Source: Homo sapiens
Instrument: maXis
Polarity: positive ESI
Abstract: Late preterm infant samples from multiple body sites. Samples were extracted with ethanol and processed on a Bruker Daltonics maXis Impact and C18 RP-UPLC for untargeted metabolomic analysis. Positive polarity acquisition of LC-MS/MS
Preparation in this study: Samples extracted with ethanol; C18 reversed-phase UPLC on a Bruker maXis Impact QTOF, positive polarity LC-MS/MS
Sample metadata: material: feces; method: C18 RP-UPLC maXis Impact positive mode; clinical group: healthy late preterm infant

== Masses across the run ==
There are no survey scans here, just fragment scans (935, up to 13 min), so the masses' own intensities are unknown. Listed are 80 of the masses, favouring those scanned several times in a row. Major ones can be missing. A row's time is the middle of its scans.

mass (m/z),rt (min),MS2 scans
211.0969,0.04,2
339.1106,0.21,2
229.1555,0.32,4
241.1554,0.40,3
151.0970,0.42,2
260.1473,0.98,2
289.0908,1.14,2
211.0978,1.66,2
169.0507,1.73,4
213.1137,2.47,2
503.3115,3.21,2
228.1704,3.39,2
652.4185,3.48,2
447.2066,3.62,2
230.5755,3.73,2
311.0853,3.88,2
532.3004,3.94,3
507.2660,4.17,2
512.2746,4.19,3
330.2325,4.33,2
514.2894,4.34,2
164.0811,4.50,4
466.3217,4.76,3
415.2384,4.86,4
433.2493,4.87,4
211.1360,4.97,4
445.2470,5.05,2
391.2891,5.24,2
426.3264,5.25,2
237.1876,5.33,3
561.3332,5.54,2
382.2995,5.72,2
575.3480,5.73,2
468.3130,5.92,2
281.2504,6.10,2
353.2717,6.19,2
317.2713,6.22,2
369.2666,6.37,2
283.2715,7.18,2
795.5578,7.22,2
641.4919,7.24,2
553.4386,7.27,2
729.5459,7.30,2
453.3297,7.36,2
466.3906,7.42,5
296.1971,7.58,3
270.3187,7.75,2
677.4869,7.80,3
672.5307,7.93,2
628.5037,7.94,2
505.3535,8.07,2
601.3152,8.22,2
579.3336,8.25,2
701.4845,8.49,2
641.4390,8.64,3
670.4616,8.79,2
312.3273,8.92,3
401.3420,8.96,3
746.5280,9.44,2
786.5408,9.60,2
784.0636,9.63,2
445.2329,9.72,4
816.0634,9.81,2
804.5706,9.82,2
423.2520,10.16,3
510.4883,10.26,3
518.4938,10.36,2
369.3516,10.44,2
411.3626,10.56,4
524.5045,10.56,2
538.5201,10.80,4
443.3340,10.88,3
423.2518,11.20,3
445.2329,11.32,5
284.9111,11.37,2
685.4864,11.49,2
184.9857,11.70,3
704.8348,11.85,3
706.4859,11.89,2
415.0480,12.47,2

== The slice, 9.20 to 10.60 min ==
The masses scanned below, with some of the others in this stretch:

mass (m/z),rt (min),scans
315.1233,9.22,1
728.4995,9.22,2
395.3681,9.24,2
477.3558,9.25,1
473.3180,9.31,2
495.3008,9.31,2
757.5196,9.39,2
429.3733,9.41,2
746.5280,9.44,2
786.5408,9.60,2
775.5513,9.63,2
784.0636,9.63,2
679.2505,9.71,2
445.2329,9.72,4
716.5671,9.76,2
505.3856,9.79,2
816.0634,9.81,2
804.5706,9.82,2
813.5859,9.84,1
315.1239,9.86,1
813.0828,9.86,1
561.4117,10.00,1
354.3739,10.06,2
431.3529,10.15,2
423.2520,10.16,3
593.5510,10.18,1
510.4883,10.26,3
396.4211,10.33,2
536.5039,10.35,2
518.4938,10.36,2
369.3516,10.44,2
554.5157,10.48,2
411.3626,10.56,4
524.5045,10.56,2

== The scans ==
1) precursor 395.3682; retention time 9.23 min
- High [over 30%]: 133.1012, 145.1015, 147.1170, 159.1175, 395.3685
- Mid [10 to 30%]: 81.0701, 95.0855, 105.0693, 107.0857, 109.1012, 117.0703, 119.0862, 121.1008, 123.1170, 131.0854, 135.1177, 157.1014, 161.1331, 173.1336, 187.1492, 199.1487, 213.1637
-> Ion formula probably C29H47+. Likely class: Steroids and steroid derivatives.
Ranked candidates: Ikshusterol, CCC(CCC(C)C1CCC2C3C(O)C=C4CC(O)CCC4(C)C3CCC12C)C(C)C as [M+H-2H2O]+, p=19%; Stigmast-4-ene-3,6-diol, CCC(CCC(C)C1CCC2C3CC(O)C4=CC(O)CCC4(C)C3CCC12C)C(C)C as [M+H-2H2O]+, p=4%; CCC(CCC(C)C1CCC2C3C=CC4=CC=CCC4(C)C3CCC12C)C(C)C as [M+H]+, p=4%; none of these, p=73%
Peak formulas, by exact mass: 395.3685 = C29H47+ (precursor); 213.1637 = C16H21+ (C13H26 lost); 199.1487 = C15H19+ (C14H28 lost); 187.1492 = C14H19+; 173.1336 = C13H17+; 161.1331 = C12H17+; 159.1175 = C12H15+; 157.1014 = C12H13+; 147.1170 = C11H15+; 145.1015 = C11H13+; 135.1177 = C10H15+; 133.1012 = C10H13+; 131.0854 = C10H11+; 123.1170 = C9H15+; 121.1008 = C9H13+; 119.0862 = C9H11+; 117.0703 = C9H9+; 109.1012 = C8H13+; 107.0857 = C8H11+; 105.0693 = C8H9+; 95.0855 = C7H11+; 81.0701 = C6H9+

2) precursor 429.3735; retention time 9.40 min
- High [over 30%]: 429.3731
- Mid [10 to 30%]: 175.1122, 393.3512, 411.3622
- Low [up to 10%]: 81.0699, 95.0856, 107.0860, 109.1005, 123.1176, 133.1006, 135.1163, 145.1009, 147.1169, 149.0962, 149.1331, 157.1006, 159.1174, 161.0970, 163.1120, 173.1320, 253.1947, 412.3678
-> [M+H]+ of C29H48O2; a weak lead is CCC(CCC(C)C1CCC2C3C(=O)C=C4CC(O)CCC4(C)C3CCC12C)C(C)C or something close to it. Likely class: Steroids and steroid derivatives.
Ranked candidates for C29H48O2 [M+H]+: CCC(CCC(C)C1CCC2C3C(=O)C=C4CC(O)CCC4(C)C3CCC12C)C(C)C, p=24%; 6alpha-hydroxystigmast-4-en-3-one, CCC(CCC(C)C1CCC2C3CC(O)C4=CC(=O)CCC4(C)C3CCC12C)C(C)C, p=10%; CCC(CCC(C)C1CCC2C3C(C=O)=C4CC(O)CCC4(C)C3CCC12C)C(C)C, p=5%; none of these, p=61%
Peak formulas, by exact mass: 429.3731 = C29H49O2+ (precursor); 411.3622 = C29H47O+ (H2O lost); 393.3512 = C29H45+ (2 H2O lost); 175.1122 = C12H15O+; 173.1320 = C13H17+; 163.1120 = C11H15O+; 161.0970 = C11H13O+; 159.1174 = C12H15+; 157.1006 = C12H13+; 149.1331 = C11H17+; 149.0962 = C10H13O+; 147.1169 = C11H15+; 145.1009 = C11H13+; 135.1163 = C10H15+; 133.1006 = C10H13+; 123.1176 = C9H15+; 109.1005 = C8H13+; 107.0860 = C8H11+; 95.0856 = C7H11+; 81.0699 = C6H9+

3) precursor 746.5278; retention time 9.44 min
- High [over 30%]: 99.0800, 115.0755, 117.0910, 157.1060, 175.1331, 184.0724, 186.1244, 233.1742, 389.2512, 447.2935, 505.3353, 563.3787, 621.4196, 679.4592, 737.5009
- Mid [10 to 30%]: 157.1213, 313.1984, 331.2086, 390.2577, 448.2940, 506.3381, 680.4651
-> Formula candidates: C43H72NO9+, score 0.18. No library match.

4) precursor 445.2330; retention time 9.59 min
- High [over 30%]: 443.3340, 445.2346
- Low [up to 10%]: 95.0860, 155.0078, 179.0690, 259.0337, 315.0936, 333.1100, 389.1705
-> Ion formula probably C20H39NaO7P+. Some main peaks are unassigned, so the spectrum may be mixed.

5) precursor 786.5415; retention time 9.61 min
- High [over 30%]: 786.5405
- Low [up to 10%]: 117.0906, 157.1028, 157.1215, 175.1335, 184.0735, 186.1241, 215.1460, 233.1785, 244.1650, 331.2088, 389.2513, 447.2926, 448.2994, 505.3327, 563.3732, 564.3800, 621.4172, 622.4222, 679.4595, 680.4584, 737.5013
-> Ion formula probably C44H78NNaO7P+. Another ion of the same compound would help confirm this.
Peak formulas, by exact mass: 786.5405 = C44H78NNaO7P+ (precursor); 215.1460 = C15H19O+; 186.1241 = C11H17NNa+; 175.1335 = C9H19O3+; 157.1215 = C9H17O2+; 157.1028 = C12H13+; 117.0906 = C6H13O2+

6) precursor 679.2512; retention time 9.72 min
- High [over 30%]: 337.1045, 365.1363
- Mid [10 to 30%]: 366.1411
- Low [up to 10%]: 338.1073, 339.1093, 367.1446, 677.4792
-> Formula candidates: C29H43O18+, score 0.19. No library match.

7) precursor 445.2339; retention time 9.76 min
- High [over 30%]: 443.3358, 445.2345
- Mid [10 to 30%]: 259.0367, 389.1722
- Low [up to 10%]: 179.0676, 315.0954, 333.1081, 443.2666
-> Ion formula probably C20H39NaO7P+. Some main peaks are unassigned, so the spectrum may be mixed.

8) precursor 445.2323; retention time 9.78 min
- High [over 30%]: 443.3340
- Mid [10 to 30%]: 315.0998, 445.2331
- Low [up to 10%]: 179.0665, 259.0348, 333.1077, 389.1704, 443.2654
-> Ion formula probably C20H39NaO7P+. Some main peaks are unassigned, so the spectrum may be mixed.

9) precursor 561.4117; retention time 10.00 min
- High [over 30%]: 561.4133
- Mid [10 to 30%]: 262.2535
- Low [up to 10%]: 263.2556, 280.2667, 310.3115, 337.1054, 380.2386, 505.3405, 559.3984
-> Tentatively the lipid HexCer 23:2;O2 (C29H53NO8, [M+NH4]+).
Peak formulas, by exact mass: 561.4133 = C29H57N2O8+ (precursor); 310.3115 = C20H40NO+; 280.2667 = C18H34NO+; 262.2535 = C18H32N+

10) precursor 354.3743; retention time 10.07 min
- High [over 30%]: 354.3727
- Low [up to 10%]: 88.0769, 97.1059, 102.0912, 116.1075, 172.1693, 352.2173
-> Likely formula C23H47NO ([M+H]+, ion C23H48NO+). Likely class: Fatty Acyls. A better scan would help confirm this.
Ranked candidates for C23H47NO [M+H]+: N,N-dimethylhenicosanamide, CCCCCCCCCCCCCCCCCCCCC(=O)N(C)C, p=10%; N-methyldocosanamide, CCCCCCCCCCCCCCCCCCCCCC(=O)NC, p=3%; none of these, p=87%
Peak formulas, by exact mass: 354.3727 = C23H48NO+ (precursor); 172.1693 = C10H22NO+ (C13H26 lost); 116.1075 = C6H14NO+; 102.0912 = C5H12NO+; 88.0769 = C4H10NO+

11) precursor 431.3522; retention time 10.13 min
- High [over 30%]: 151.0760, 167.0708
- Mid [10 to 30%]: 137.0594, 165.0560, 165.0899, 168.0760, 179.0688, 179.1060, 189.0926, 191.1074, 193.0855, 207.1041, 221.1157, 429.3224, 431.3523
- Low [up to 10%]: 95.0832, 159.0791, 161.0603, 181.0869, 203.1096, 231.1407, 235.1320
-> Likely formula C28H46O3 ([M+H]+, ion C28H47O3+).
Ranked candidates for C28H46O3 [M+H]+: CC1=C(C)C2=C(CCC(C)(CCCC(C)CCCC(C)CCCC(C)C)O2)C(=O)C1=O, p=11%; CC(=CCC1=C(O)C(C)=C(C)C(=O)C1=O)CCCC(C)CCCC(C)CCCC(C)C, p=6%; Cc1c(O)cc2c(c1C)OC(C)(CCCC(C)CCCC(C)CCCC(C)C)CC2=O, p=5%; Cc1c(O)cc2c(c1C=O)OC(C)(CCCC(C)CCCC(C)CCCC(C)C)CC2, p=3%; none of these, p=75%
Peak formulas, by exact mass: 431.3523 = C28H47O3+ (precursor); 235.1320 = C14H19O3+ (C14H28 lost); 231.1407 = C15H19O2+; 221.1157 = C13H17O3+; 207.1041 = C12H15O3+; 203.1096 = C13H15O2+; 193.0855 = C11H13O3+; 191.1074 = C12H15O2+; 189.0926 = C12H13O2+; 181.0869 = C10H13O3+; 179.1060 = C11H15O2+; 167.0708 = C9H11O3+; 165.0899 = C10H13O2+; 165.0560 = C9H9O3+; 161.0603 = C10H9O2+; 151.0760 = C9H11O2+; 137.0594 = C8H9O2+

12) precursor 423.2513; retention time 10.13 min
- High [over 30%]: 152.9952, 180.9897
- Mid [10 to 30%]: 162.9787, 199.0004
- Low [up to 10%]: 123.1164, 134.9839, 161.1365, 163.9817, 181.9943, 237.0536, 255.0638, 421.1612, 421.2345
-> Tentatively dibutyl 2-dibutoxyphosphorylbutanedioate, CCCCOC(=O)CC(C(=O)OCCCC)P(=O)(OCCCC)OCCCC (C20H39O7P, [M+H]+). Likely class: Organic phosphonic acids and derivatives.
Ranked candidates for C20H39O7P [M+H]+: dibutyl 2-dibutoxyphosphorylbutanedioate, CCCCOC(=O)CC(C(=O)OCCCC)P(=O)(OCCCC)OCCCC, p=64%; none of these, p=36%
Peak formulas, by exact mass: 237.0536 = C8H14O6P+ (C12H26O lost); 199.0004 = C4H8O7P+; 180.9897 = C4H6O6P+; 162.9787 = C4H4O5P+; 152.9952 = C3H6O5P+; 134.9839 = C3H4O4P+

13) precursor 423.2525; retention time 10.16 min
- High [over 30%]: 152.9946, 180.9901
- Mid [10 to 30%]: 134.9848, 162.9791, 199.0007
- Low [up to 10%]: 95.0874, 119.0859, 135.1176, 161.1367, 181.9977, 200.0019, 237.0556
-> Likely formula C20H39O7P ([M+H]+, ion C20H40O7P+). A better scan would help confirm this.
Ranked candidates for C20H39O7P [M+H]+: dibutyl 2-dibutoxyphosphorylbutanedioate, CCCCOC(=O)CC(C(=O)OCCCC)P(=O)(OCCCC)OCCCC, p=30%; (1,4-dioctoxy-1,4-dioxobutan-2-yl)phosphonic acid, CCCCCCCCOC(=O)CC(C(=O)OCCCCCCCC)P(=O)(O)O, p=11%; none of these, p=59%
Peak formulas, by exact mass: 237.0556 = C8H14O6P+ (C12H26O lost); 199.0007 = C4H8O7P+; 180.9901 = C4H6O6P+; 162.9791 = C4H4O5P+; 152.9946 = C3H6O5P+; 134.9848 = C3H4O4P+

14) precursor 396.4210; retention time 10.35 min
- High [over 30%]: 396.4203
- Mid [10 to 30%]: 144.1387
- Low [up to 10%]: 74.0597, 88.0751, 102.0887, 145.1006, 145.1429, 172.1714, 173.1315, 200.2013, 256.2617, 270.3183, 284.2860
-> Likely formula C26H53NO ([M+H]+, ion C26H54NO+). A better scan would help confirm this.
Ranked candidates for C26H53NO [M+H]+: N-octyloctadecanamide, CCCCCCCCCCCCCCCCCC(=O)NCCCCCCCC, p=26%; N-hexadecyldecanamide, CCCCCCCCCCCCCCCCNC(=O)CCCCCCCCC, p=13%; 16-methyl-N-octylheptadecanamide, CCCCCCCCNC(=O)CCCCCCCCCCCCCCC(C)C, p=9%; N,N-dimethyltetracosanamide, CCCCCCCCCCCCCCCCCCCCCCCC(=O)N(C)C, p=5%; none of these, p=47%
Peak formulas, by exact mass: 396.4203 = C26H54NO+ (precursor); 270.3183 = C18H40N+ (C8H14O lost); 256.2617 = C16H34NO+ (C10H20 lost); 200.2013 = C12H26NO+ (C14H28 lost); 172.1714 = C10H22NO+; 144.1387 = C8H18NO+; 88.0751 = C4H10NO+; 74.0597 = C3H8NO+

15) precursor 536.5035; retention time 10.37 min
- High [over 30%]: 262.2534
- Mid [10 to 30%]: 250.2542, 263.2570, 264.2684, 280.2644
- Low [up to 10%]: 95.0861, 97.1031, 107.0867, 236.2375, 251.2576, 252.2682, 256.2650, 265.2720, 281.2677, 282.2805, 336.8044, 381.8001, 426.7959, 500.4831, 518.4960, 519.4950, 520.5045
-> Tentatively the lipid Cer 34:2;O2 (C34H65NO3, [M+H]+).
Peak formulas, by exact mass: 280.2644 = C18H34NO+; 264.2684 = C18H34N+; 262.2534 = C18H32N+; 250.2542 = C17H32N+; 236.2375 = C16H30N+

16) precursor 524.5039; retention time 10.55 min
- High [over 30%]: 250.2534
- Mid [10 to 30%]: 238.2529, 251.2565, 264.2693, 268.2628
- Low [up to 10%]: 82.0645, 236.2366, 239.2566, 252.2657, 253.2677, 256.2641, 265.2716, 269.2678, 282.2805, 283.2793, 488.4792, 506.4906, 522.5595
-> Likely formula C33H65NO3 ([M+H]+, ion C33H66NO3+). Likely class: Sphingolipids. A better scan would help confirm this.
Peak formulas, by exact mass: 268.2628 = C17H34NO+; 264.2693 = C18H34N+; 250.2534 = C17H32N+; 238.2529 = C16H32N+

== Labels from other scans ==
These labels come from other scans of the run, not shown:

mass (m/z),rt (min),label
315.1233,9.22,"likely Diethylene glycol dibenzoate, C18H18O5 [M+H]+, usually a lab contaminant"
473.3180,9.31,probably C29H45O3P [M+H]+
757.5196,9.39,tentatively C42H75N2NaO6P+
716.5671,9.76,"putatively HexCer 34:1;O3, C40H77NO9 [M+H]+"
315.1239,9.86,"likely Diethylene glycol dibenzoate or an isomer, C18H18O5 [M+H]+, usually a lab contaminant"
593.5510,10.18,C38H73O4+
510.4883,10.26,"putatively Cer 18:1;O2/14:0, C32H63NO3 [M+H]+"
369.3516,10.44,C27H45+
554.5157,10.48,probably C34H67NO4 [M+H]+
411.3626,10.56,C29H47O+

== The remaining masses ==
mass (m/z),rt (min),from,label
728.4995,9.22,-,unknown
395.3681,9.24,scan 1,tentatively C29H47+
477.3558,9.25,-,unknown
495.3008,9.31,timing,probably [M+Na]+ of the molecule that gives 473.3180 (C29H45O3P)
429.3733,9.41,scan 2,"tentatively CCC(CCC(C)C1CCC2C3C(=O)C=C4CC(O)CCC4(C)C3CCC12C)C(C)C or an isomer, C29H48O2 [M+H]+"
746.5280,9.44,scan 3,unknown
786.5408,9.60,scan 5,tentatively C44H78NNaO7P+
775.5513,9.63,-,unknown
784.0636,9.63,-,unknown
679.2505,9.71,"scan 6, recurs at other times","unknown (perhaps background, or a peak's tail)"
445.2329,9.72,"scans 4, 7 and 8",tentatively C20H39NaO7P+ (the spectrum may be mixed)
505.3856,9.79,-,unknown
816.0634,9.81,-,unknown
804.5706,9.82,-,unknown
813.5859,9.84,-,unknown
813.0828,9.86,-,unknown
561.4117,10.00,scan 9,"tentatively HexCer 23:2;O2, C29H53NO8 [M+NH4]+"
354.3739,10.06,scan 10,probably C23H47NO [M+H]+
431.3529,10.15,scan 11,probably C28H46O3 [M+H]+
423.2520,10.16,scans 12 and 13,"tentatively dibutyl 2-dibutoxyphosphorylbutanedioate, C20H39O7P [M+H]+, usually a lab contaminant"
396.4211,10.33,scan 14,probably C26H53NO [M+H]+
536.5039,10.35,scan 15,"tentatively Cer 34:2;O2, C34H65NO3 [M+H]+"
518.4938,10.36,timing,probably [M+H-H2O]+ of the molecule that gives 536.5039 (tentatively Cer 34:2;O2)
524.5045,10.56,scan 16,probably C33H65NO3 [M+H]+

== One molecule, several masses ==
- At 9.31 min, 2 masses probably come from one molecule, C29H45O3P: 473.3180 [M+H]+ and 495.3008 [M+Na]+.
- At 10.35 min, 2 masses probably come from one molecule, tentatively Cer 34:2;O2 (C34H65NO3): 536.5039 [M+H]+ and 518.4938 [M+H-H2O]+.